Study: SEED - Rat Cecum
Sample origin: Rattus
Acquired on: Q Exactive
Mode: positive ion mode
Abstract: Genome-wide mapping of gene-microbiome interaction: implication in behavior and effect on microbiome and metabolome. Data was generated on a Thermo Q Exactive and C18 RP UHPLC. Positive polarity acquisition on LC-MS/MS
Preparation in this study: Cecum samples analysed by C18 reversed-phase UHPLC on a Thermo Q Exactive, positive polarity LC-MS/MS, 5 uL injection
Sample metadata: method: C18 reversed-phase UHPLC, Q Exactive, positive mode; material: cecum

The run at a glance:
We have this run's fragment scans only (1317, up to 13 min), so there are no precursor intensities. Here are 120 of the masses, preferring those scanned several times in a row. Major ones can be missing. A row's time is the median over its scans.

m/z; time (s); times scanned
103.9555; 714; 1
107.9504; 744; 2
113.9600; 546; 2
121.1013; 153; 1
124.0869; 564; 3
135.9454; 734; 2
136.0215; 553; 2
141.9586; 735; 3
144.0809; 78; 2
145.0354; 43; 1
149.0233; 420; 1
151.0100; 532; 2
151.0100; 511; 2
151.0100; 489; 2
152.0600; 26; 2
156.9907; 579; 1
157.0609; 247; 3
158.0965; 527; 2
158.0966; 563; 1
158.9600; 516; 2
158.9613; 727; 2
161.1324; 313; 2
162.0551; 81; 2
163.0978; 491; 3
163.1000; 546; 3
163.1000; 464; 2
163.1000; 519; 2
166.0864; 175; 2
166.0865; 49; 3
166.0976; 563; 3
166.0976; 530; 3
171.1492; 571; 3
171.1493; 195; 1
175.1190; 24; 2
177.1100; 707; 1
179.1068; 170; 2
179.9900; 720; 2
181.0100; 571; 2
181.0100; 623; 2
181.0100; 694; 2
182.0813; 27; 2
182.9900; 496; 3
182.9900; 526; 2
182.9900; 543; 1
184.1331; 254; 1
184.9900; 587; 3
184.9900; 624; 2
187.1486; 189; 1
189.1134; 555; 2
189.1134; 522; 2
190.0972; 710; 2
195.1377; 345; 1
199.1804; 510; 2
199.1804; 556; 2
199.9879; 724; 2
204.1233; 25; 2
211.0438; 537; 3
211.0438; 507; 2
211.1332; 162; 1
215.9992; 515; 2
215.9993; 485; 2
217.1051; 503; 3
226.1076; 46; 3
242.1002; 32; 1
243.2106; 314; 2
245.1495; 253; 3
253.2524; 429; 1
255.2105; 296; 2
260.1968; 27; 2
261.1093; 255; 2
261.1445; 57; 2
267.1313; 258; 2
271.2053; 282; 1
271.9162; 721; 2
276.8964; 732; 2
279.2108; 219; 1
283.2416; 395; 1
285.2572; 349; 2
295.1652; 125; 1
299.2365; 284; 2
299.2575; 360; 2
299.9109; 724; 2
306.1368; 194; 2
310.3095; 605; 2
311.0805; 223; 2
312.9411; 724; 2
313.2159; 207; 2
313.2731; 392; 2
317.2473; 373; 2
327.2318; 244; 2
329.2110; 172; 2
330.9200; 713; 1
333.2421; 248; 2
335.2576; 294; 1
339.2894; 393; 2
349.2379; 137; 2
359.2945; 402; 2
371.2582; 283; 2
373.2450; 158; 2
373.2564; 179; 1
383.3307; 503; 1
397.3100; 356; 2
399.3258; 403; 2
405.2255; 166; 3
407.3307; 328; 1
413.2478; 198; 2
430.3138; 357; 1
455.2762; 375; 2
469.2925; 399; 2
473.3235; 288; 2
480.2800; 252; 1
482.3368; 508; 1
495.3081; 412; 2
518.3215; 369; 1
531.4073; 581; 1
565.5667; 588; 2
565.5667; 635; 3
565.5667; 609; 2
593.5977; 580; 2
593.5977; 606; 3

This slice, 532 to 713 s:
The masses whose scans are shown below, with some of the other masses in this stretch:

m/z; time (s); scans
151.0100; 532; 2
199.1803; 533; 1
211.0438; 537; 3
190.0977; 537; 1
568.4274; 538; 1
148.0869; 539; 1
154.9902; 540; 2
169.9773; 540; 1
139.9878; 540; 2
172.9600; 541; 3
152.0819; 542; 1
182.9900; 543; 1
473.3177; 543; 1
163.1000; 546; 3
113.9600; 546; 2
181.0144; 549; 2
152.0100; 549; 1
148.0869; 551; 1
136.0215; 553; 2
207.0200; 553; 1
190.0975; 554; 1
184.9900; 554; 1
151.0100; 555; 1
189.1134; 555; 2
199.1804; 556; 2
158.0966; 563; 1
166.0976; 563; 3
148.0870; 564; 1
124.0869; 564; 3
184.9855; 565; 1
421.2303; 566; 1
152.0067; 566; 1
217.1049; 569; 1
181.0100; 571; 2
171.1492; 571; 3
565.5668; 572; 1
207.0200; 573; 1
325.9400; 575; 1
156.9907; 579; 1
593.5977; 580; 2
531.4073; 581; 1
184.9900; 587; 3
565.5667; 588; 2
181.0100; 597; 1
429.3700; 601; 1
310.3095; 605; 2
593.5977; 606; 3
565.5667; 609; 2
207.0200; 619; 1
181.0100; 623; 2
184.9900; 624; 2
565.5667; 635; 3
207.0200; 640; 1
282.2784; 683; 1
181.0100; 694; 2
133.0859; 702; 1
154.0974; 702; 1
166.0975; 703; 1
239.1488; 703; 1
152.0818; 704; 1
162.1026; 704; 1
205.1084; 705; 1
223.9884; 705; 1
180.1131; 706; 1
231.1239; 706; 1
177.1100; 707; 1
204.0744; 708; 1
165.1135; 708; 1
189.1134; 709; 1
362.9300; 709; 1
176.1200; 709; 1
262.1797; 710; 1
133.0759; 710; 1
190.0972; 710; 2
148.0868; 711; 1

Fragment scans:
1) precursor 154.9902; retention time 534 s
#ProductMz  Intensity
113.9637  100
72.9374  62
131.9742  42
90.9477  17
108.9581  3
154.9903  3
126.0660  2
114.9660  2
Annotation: Likely inorganic or metal-containing ion.

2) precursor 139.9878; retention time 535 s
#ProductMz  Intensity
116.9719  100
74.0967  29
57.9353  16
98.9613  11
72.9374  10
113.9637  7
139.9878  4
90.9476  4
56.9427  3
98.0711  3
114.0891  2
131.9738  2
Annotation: Probably not a sample metabolite as such: nickel adduct ion, NiC4H6N2+.

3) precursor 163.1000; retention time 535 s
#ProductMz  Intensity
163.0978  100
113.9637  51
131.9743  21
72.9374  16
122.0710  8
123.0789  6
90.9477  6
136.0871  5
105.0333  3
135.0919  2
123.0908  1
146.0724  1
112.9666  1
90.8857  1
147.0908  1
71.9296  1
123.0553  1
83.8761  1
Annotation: No formula scored well. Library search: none.

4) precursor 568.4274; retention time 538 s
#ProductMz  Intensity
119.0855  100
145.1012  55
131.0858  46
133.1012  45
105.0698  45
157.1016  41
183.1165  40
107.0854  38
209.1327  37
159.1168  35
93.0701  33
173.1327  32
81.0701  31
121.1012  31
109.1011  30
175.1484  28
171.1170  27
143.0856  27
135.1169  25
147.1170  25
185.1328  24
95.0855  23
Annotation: Fragments with one fitting formula: 173.1327 C13H17+, 171.1170 C13H15+, 159.1168 C12H15+, 157.1016 C12H13+, 147.1170 C11H15+, 145.1012 C11H13+, 143.0856 C11H11+, 135.1169 C10H15+, 133.1012 C10H13+, 131.0858 C10H11+, 121.1012 C9H13+, 119.0855 C9H11+, 109.1011 C8H13+, 107.0854 C8H11+, 105.0698 C8H9+, 95.0855 C7H11+, 93.0701 C7H9+, 81.0701 C6H9+. Tentative formulas, best first: C36H59NO2P+, score 0.18. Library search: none.

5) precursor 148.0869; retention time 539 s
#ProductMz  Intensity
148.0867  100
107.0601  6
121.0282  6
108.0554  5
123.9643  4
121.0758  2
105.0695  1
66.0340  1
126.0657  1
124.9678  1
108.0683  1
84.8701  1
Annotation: Composition C8H10N3+; not identified further.
Peak formulas, by exact mass: 148.0867: C8H10N3+ precursor; 121.0758: C7H9N2+ (loss of HCN); 108.0683: C6H8N2+•; 108.0554: C5H6N3+ (loss of C3H4); 107.0601: C6H7N2+ (loss of C2H3N); 66.0340: C4H4N+ (loss of C4H6N2)

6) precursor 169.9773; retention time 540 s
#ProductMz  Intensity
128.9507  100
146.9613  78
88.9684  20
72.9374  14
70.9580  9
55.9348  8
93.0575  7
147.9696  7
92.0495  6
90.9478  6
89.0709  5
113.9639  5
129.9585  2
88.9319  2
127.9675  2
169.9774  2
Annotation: Likely inorganic or metal-containing ion.

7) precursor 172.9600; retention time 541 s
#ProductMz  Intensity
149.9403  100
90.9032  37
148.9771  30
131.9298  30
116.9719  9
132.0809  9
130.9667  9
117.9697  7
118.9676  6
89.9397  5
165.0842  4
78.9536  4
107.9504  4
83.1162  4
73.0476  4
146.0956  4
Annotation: Likely inorganic or metal-containing ion.

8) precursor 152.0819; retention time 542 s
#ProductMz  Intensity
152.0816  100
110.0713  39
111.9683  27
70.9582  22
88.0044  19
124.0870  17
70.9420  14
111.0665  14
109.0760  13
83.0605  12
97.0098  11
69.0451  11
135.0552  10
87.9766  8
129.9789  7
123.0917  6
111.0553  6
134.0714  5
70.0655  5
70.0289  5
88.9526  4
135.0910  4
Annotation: Ion formula probably C7H10N3O+.

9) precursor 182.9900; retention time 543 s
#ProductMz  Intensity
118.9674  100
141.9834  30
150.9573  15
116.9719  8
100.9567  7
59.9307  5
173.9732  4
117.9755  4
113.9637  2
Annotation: Likely inorganic or metal-containing ion.

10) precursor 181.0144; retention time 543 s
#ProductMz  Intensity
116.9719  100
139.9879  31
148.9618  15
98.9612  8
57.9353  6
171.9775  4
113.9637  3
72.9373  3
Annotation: Likely inorganic or metal-containing ion.

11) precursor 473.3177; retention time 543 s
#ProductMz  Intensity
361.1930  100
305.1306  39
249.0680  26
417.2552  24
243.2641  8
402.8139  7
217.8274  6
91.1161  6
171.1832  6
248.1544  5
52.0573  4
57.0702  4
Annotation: Ion C29H46O3P+, likely [M+H]+ of C29H45O3P; structure open.
Peak formulas, by exact mass: 417.2552: C25H38O3P+ (loss of C4H8); 361.1930: C21H30O3P+; 305.1306: C17H22O3P+; 249.0680: C13H14O3P+; 57.0702: C4H9+
Possible structures for C29H45O3P [M+H]+ (probability): CC(C)(C)c1ccc(OP(C)(=O)Oc2ccc(C(C)(C)C)cc2C(C)(C)C)c(C(C)(C)C)c1: 0.25; bis(2,4-ditert-butylphenyl) methyl phosphite, COP(Oc1ccc(C(C)(C)C)cc1C(C)(C)C)Oc1ccc(C(C)(C)C)cc1C(C)(C)C: 0.14; Cc1cc(C(C)(C)C)c(OP(O)Oc2ccc(C(C)(C)C)cc2C(C)(C)C)c(C(C)(C)C)c1: 0.11; none of these: 0.50

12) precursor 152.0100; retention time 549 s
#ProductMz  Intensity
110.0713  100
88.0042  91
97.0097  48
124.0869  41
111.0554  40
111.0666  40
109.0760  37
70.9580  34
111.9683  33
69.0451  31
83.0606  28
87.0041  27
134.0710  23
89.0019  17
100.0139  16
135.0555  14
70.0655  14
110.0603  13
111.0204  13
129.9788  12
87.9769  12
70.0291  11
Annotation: Fragments with one fitting formula: 70.0291 C3H4NO+. No formula scored well. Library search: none.

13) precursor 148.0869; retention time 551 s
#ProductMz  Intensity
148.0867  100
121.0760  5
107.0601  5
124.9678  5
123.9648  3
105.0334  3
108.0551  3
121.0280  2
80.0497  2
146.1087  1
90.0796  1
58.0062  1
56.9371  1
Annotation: Composition C8H10N3+; not identified further.

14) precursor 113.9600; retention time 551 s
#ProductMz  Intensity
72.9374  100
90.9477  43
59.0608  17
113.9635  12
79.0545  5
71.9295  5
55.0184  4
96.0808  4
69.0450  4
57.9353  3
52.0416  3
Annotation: Likely inorganic or metal-containing ion.

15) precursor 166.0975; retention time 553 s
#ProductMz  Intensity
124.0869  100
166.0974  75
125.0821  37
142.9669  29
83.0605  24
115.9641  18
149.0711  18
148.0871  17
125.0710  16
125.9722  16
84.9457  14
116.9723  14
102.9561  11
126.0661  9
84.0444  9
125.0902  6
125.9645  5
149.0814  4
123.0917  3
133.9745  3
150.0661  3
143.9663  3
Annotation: Ion C8H12N3O+, likely [M+H]+ of C8H11N3O; structure open.
Peak formulas, by exact mass: 166.0974: C8H12N3O+ precursor; 149.0711: C8H9N2O+ (loss of NH3); 148.0871: C8H10N3+ (loss of H2O); 126.0661: C5H8N3O+ (loss of C3H4); 125.0710: C6H9N2O+ (loss of C2H3N); 124.0869: C6H10N3+ (loss of C2H2O); 84.0444: C4H6NO+ (loss of C4H6N2); 83.0605: C4H7N2+ (loss of C4H5NO)

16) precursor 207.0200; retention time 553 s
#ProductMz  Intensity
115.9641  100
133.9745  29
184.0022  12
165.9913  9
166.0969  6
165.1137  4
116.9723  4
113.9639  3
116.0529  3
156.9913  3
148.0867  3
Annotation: Likely inorganic or metal-containing ion. This scan alone may not settle the call.

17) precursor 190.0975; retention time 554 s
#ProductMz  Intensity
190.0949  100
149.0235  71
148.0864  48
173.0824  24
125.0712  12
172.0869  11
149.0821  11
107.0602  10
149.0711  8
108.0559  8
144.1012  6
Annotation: Neutral losses: H2O to 172.0869, C2H2O to 148.0864. Fragments with one fitting formula: 172.0869 C10H10N3+, 149.0821 C7H9N4+, 148.0864 C8H10N3+, 108.0559 C5H6N3+, 107.0602 C6H7N2+. No formula scored well. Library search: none.

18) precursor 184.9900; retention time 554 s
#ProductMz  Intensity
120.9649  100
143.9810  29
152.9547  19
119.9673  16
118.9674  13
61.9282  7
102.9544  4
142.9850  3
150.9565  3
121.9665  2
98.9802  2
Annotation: Likely inorganic or metal-containing ion.

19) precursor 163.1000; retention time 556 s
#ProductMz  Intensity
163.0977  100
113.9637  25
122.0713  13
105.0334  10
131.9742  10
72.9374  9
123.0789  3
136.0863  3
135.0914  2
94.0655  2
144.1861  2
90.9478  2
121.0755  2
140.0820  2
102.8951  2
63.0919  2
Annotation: Fragments with one fitting formula: 94.0655 C6H8N+. No formula scored well. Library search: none.

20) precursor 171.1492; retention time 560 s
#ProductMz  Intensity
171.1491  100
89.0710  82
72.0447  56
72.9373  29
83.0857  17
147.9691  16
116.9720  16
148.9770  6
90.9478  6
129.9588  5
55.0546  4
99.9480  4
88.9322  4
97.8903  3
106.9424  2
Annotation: [M+H]+ of C9H18N2O; best candidate, uncertain: 3-Cyclohexyl-1,1-dimethylurea, CN(C)C(=O)NC1CCCCC1.
Peak formulas, by exact mass: 171.1491: C9H19N2O+ precursor; 89.0710: C3H9N2O+ (loss of C6H10); 83.0857: C6H11+ (loss of C3H8N2O); 72.0447: C3H6NO+ (loss of C6H13N); 55.0546: C4H7+
Possible structures for C9H18N2O [M+H]+ (probability): 3-Cyclohexyl-1,1-dimethylurea, CN(C)C(=O)NC1CCCCC1: 0.59; none of these: 0.41

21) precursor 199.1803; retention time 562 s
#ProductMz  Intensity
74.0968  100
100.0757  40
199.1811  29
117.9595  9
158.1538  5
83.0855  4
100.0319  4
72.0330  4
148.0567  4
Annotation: Ion C11H23N2O+, likely [M+H]+ of C11H22N2O; structure open.
Peak formulas, by exact mass: 199.1811: C11H23N2O+ precursor; 158.1538: C9H20NO+ (loss of C2H3N); 100.0757: C5H10NO+ (loss of C6H13N); 83.0855: C6H11+; 74.0968: C4H12N+
Possible structures for C11H22N2O [M+H]+ (probability): 3-cyclohexyl-1,1-diethylurea, CCN(CC)C(=O)NC1CCCCC1: 0.35; none of these: 0.65

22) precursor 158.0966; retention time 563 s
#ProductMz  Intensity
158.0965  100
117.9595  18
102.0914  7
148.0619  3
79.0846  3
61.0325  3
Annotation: Likely inorganic or metal-containing ion. This scan alone may not settle the call.

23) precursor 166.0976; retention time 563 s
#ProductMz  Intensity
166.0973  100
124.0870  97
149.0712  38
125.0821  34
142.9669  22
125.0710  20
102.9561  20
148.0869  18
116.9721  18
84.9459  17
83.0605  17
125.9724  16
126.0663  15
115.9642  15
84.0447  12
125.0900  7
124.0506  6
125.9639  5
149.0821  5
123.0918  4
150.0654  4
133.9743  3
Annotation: Ion C8H12N3O+, likely [M+H]+ of C8H11N3O; structure open.
Peak formulas, by exact mass: 166.0973: C8H12N3O+ precursor; 149.0712: C8H9N2O+ (loss of NH3); 148.0869: C8H10N3+ (loss of H2O); 126.0663: C5H8N3O+ (loss of C3H4); 125.0710: C6H9N2O+ (loss of C2H3N); 124.0870: C6H10N3+ (loss of C2H2O); 124.0506: C5H6N3O+ (loss of C3H6); 84.0447: C4H6NO+ (loss of C4H6N2); 83.0605: C4H7N2+ (loss of C4H5NO)

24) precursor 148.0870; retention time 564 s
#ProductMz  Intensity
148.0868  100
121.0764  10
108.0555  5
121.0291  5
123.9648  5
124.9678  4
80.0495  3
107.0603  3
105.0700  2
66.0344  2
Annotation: Composition C8H10N3+; not identified further.
Peak formulas, by exact mass: 148.0868: C8H10N3+ precursor; 121.0764: C7H9N2+ (loss of HCN); 108.0555: C5H6N3+ (loss of C3H4); 107.0603: C6H7N2+ (loss of C2H3N); 80.0495: C5H6N+ (loss of C3H4N2); 66.0344: C4H4N+ (loss of C4H6N2)

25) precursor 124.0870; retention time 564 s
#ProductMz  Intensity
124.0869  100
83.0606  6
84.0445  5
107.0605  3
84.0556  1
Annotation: Composition C6H10N3+; not identified further.
Peak formulas, by exact mass: 124.0869: C6H10N3+ precursor; 107.0605: C6H7N2+ (loss of NH3); 84.0556: C3H6N3+ (loss of C3H4); 83.0606: C4H7N2+ (loss of C2H3N)

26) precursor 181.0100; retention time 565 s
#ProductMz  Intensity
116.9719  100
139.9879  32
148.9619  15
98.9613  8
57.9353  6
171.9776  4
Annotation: Likely inorganic or metal-containing ion.

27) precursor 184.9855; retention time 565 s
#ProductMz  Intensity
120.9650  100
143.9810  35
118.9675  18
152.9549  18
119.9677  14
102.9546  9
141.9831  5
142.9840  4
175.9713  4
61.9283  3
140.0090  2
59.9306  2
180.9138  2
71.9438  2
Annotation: Likely inorganic or metal-containing ion.

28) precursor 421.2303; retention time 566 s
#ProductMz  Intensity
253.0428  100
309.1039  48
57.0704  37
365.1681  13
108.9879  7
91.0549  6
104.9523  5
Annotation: Neutral losses: C4H8 to 365.1681. Fragments with one fitting formula: 57.0704 C4H9+. No formula scored well. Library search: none.

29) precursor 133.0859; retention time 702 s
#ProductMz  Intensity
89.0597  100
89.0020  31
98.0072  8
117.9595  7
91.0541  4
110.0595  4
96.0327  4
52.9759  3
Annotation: Composition C6H13O3+; not identified further. Possibly formed in the source.
Peak formulas, by exact mass: 89.0597: C4H9O2+ (loss of C2H4O)

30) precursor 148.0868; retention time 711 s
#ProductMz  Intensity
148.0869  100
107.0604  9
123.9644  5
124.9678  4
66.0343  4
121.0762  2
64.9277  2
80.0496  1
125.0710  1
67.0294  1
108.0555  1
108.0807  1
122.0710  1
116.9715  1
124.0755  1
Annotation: Composition C8H10N3+; not identified further.
Peak formulas, by exact mass: 148.0869: C8H10N3+ precursor; 122.0710: C6H8N3+ (loss of C2H2); 121.0762: C7H9N2+ (loss of HCN); 108.0807: C7H10N+ (loss of CN2); 108.0555: C5H6N3+ (loss of C3H4); 107.0604: C6H7N2+ (loss of C2H3N); 80.0496: C5H6N+ (loss of C3H4N2); 67.0294: C3H3N2+ (loss of C5H7N); 66.0343: C4H4N+ (loss of C4H6N2)

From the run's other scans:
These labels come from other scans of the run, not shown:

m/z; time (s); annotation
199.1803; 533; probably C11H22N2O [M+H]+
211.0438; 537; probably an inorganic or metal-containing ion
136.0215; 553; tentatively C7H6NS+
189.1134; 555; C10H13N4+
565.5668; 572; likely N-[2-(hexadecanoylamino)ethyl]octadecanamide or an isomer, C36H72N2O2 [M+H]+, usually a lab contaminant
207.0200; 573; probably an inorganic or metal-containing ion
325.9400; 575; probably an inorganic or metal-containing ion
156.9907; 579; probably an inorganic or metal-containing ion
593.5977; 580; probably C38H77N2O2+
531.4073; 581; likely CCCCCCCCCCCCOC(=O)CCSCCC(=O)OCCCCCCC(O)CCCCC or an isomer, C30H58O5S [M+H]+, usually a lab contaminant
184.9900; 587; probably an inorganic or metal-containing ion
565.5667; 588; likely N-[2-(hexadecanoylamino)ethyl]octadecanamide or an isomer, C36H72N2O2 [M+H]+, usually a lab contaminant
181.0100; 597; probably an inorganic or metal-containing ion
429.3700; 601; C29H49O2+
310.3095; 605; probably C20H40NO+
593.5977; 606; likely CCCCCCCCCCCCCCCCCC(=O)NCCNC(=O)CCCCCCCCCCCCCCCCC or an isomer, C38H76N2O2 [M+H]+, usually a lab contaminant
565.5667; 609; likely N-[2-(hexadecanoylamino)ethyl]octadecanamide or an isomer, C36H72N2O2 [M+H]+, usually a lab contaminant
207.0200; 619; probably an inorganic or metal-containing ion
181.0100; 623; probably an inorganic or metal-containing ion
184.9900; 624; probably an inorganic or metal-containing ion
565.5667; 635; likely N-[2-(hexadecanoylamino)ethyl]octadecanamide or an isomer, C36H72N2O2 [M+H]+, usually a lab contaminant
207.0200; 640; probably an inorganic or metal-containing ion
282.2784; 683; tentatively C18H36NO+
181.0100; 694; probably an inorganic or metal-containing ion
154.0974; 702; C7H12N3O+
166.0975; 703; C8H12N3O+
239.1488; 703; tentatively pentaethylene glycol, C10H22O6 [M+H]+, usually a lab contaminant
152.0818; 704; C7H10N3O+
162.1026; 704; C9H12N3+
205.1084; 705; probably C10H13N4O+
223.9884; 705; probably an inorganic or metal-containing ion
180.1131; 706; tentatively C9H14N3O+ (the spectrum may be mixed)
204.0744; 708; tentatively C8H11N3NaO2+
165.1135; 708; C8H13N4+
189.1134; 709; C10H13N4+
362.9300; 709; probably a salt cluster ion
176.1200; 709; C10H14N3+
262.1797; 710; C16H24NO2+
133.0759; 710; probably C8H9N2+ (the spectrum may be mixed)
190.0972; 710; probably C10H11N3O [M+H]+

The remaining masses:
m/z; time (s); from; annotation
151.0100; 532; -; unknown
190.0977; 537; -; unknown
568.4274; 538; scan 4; unknown
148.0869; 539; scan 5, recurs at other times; C8H10N3+ (perhaps background, or a peak's tail)
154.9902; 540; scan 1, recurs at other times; probably an inorganic or metal-containing ion (perhaps background, or a peak's tail)
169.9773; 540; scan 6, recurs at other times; probably an inorganic or metal-containing ion (perhaps background, or a peak's tail)
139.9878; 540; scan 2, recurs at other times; probably a nickel adduct ion (perhaps background, or a peak's tail)
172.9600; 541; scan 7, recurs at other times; probably an inorganic or metal-containing ion (perhaps background, or a peak's tail)
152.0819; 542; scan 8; tentatively C7H10N3O+
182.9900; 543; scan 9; probably an inorganic or metal-containing ion
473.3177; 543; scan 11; probably C29H45O3P [M+H]+
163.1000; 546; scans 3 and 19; unknown
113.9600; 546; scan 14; probably an inorganic or metal-containing ion
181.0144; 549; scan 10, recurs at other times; probably an inorganic or metal-containing ion (perhaps background, or a peak's tail)
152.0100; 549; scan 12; unknown
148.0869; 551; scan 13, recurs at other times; probably C8H10N3+ (perhaps background, or a peak's tail)
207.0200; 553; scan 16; probably an inorganic or metal-containing ion
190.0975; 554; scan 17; unknown
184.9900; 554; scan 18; probably an inorganic or metal-containing ion
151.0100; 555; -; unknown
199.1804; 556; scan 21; probably C11H22N2O [M+H]+
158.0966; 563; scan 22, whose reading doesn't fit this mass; unknown
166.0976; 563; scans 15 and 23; probably C8H11N3O [M+H]+
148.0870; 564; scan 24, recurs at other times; C8H10N3+ (perhaps background, or a peak's tail)
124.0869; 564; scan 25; C6H10N3+
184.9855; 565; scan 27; probably an inorganic or metal-containing ion
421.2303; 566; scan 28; unknown
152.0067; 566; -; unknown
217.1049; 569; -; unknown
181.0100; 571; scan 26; probably an inorganic or metal-containing ion
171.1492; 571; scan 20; tentatively 3-Cyclohexyl-1,1-dimethylurea, C9H18N2O [M+H]+
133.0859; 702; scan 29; C6H13O3+
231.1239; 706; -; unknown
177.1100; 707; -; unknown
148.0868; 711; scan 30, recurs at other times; C8H10N3+ (perhaps background, or a peak's tail)